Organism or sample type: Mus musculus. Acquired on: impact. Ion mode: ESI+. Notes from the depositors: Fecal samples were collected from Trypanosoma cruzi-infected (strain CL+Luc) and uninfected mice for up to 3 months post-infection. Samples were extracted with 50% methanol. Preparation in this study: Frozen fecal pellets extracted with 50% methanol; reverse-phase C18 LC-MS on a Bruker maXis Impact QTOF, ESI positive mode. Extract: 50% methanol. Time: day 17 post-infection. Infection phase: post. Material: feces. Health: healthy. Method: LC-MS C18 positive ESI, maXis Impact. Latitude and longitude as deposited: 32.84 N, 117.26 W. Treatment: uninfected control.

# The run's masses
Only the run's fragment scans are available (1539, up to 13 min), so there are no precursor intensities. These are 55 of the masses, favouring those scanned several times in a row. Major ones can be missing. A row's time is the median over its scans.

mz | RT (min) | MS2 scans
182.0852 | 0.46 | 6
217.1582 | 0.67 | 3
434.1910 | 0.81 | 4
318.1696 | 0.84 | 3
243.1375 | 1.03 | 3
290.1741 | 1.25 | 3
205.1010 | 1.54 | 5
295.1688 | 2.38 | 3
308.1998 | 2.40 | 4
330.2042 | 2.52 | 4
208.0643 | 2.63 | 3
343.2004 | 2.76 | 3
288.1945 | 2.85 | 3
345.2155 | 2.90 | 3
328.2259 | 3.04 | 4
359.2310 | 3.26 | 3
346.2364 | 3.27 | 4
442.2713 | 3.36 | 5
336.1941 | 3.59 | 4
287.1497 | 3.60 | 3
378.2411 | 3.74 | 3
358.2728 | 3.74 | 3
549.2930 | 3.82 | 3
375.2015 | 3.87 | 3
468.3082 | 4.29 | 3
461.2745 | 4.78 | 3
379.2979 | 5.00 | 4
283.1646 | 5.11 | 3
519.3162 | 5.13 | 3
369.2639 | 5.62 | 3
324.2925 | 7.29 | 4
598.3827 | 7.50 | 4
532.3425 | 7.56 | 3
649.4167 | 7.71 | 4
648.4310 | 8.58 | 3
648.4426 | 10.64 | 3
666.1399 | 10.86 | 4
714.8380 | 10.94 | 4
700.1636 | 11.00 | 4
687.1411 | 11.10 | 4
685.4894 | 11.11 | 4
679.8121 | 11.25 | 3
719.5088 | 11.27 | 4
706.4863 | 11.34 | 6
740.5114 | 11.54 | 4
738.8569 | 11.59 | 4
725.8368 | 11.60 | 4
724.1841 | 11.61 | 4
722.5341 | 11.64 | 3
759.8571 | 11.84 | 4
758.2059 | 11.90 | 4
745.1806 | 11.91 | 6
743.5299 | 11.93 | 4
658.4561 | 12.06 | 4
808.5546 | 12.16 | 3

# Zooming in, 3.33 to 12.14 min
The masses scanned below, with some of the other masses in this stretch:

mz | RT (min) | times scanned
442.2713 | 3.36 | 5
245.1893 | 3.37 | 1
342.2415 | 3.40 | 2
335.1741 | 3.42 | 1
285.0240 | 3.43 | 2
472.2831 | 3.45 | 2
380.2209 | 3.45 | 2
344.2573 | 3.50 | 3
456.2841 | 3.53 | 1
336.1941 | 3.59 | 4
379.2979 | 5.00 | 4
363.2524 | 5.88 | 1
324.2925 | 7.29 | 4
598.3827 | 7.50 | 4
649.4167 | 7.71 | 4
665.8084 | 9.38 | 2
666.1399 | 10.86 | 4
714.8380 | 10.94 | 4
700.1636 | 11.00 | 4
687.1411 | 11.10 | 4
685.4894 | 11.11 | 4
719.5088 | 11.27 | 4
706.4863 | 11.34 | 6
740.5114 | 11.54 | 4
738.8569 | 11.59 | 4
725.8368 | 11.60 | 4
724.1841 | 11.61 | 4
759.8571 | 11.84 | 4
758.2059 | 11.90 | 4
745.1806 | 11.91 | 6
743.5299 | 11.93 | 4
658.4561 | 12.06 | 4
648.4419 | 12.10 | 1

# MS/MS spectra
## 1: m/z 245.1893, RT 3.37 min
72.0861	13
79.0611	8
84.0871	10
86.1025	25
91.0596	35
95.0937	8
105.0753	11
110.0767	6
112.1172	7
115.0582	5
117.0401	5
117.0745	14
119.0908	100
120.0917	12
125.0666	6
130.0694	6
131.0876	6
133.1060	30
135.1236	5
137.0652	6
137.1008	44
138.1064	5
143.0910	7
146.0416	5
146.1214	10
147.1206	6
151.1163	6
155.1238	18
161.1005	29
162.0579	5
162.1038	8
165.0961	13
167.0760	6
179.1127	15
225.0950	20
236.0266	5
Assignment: Ion formula probably C17H25O+. This spectrum alone may not be enough to confirm it. Much of the strong signal is not assigned to this ion.

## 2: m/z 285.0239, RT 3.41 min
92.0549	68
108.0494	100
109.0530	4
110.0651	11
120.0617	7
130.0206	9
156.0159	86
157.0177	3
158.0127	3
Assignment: [M+H]+ of C10H9ClN4O2S, probably Sulfachloropyridazine, Nc1ccc(S(=O)(=O)Nc2ccc(Cl)nn2)cc1. Much of the strong signal is not assigned to this ion.

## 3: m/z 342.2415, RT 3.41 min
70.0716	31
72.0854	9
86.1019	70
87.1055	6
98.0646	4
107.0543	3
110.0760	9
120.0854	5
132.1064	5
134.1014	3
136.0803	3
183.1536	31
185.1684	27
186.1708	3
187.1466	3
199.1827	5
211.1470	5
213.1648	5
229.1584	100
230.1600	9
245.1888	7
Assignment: C17H32N3O4+; most likely C17H31N3O4 as [M+H]+. No structure assigned. Much of the strong signal is not assigned to this ion.

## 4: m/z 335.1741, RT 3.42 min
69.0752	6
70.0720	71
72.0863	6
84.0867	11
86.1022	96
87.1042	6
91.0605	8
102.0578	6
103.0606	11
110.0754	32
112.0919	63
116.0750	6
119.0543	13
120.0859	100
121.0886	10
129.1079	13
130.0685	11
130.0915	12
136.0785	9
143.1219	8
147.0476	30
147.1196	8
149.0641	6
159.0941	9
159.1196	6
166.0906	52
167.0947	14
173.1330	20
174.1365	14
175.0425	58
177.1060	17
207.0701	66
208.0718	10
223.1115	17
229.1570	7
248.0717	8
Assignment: Ion formula probably C16H23N4O4+. A better scan would help confirm this. Much of the strong signal is not assigned to this ion.

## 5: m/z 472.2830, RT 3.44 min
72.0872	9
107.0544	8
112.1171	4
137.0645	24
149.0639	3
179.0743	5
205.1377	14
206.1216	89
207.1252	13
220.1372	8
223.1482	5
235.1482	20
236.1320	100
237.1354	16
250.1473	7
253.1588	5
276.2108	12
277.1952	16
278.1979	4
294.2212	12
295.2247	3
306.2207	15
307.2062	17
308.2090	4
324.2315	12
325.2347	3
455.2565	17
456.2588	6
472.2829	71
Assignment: Ion formula probably C26H38N3O5+.
Structure candidates for C26H37N3O5 [M+H]+, most likely first: COc1cc(CCC(=O)NCCCN(CCCCN)C(=O)CCc2ccc(O)cc2)ccc1O (in silico) (7%) | COc1cc(CCC(=O)NCCCCNCCCNC(=O)CCc2ccc(O)cc2)ccc1O (in silico) (3%) | not listed (90%)
Peak assignments: 223.1482 C17H19+ | 235.1482 C18H19+ | 455.2565 C26H35N2O5+ (loss of NH3) | 472.2829 C26H38N3O5+ precursor

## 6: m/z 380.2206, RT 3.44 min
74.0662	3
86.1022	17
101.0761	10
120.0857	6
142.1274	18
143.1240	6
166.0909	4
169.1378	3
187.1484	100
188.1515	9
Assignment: C19H30N3O5+; most likely C19H29N3O5 as [M+H]+. No structure assigned. Class: Polypeptides.
Structure candidates for C19H29N3O5 [M+H]+, most likely first: Thr-Leu-Phe, CC(C)CC(NC(=O)C(N)C(C)O)C(=O)NC(Cc1ccccc1)C(=O)O (12%) | Thr-Ile-Phe, CCC(C)C(NC(=O)C(N)C(C)O)C(=O)NC(Cc1ccccc1)C(=O)O (11%) | not listed (77%)
Peak assignments: 187.1484 C14H19+

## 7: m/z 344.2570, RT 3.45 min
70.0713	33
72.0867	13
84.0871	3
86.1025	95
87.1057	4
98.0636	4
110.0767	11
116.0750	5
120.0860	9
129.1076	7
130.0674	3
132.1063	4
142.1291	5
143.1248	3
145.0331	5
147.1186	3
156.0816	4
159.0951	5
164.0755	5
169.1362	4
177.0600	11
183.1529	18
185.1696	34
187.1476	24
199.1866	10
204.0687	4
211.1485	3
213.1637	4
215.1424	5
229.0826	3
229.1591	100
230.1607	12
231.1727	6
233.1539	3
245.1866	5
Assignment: C17H34N3O4+; most likely C17H33N3O4 as [M+H]+. No structure assigned. Much of the strong signal is not assigned to this ion.

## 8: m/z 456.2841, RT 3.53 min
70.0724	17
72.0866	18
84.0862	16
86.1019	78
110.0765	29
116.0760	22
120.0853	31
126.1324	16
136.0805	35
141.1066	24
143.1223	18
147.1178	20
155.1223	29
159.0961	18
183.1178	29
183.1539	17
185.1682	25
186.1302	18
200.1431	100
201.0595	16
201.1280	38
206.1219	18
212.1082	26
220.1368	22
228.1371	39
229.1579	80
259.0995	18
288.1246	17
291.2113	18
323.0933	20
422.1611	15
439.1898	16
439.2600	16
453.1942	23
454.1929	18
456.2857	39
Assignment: Ion formula probably C21H38N5O6+. This spectrum alone may not be enough to confirm it.

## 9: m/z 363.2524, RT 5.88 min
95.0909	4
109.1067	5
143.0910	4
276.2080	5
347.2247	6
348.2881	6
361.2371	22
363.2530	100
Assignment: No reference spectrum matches. Tentative formulas, best first: C22H35O4+, score 0.13.

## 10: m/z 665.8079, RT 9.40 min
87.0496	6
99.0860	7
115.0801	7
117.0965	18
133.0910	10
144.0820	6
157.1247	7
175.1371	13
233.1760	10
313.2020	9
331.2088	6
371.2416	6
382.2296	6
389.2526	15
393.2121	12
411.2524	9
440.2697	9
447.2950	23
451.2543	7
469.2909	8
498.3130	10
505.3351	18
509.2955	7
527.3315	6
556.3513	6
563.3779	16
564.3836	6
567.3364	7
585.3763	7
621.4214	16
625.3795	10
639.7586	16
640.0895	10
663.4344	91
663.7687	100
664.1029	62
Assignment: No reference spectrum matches. Formula: undetermined.

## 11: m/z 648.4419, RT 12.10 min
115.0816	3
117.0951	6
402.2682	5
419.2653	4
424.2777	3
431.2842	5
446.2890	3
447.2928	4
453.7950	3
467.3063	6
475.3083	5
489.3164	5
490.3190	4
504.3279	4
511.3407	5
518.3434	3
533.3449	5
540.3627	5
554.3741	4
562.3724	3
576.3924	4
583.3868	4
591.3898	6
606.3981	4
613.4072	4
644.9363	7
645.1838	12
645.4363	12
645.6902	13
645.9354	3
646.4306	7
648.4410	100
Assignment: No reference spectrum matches. Formula: undetermined. Neutral losses: H2O + NH3 to 613.4072, C3H6 to 606.3981.

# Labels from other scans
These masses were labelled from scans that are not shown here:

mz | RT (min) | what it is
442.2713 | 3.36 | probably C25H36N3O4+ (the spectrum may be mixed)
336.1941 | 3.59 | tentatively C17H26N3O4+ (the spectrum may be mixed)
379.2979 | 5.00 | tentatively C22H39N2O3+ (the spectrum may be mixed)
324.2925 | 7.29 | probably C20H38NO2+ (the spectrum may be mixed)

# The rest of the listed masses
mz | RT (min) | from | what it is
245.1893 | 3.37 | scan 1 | tentatively C17H25O+ (the spectrum may be mixed)
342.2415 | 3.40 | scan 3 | probably C17H31N3O4 [M+H]+ (the spectrum may be mixed)
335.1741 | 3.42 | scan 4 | tentatively C16H23N4O4+ (the spectrum may be mixed)
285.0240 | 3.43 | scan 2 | likely Sulfachloropyridazine, C10H9ClN4O2S [M+H]+ (the spectrum may be mixed), often an added standard
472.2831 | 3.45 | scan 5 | tentatively C26H38N3O5+
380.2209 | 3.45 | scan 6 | probably C19H29N3O5 [M+H]+
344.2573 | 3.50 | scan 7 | probably C17H33N3O4 [M+H]+ (the spectrum may be mixed)
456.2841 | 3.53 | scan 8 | tentatively C21H38N5O6+
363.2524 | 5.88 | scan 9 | unknown
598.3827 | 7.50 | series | probably a PEG-type polymer or detergent, in a series 44.026 Da apart in neutral mass
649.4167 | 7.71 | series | probably a PEG-type polymer or detergent, in a series 44.026 Da apart in neutral mass
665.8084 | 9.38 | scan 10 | unknown
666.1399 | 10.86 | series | probably a PEG-type polymer or detergent, in a series 44.026 Da apart in neutral mass
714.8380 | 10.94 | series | probably a PEG-type polymer or detergent, in a series 44.026 Da apart in neutral mass
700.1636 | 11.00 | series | probably a PEG-type polymer or detergent, in a series 44.026 Da apart in neutral mass
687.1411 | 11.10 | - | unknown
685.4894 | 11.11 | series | probably a PEG-type polymer or detergent, in a series 44.026 Da apart in neutral mass
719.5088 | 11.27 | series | probably a PEG-type polymer or detergent, in a series 44.026 Da apart in neutral mass
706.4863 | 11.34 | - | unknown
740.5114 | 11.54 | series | probably a PEG-type polymer or detergent, in a series 44.026 Da apart in neutral mass
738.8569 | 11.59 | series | probably a PEG-type polymer or detergent, in a series 44.026 Da apart in neutral mass
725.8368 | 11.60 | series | probably a PEG-type polymer or detergent, in a series 44.026 Da apart in neutral mass
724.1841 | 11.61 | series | probably a PEG-type polymer or detergent, in a series 44.026 Da apart in neutral mass
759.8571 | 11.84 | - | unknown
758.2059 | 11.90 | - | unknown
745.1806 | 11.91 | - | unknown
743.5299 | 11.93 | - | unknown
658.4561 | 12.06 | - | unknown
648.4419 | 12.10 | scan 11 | unknown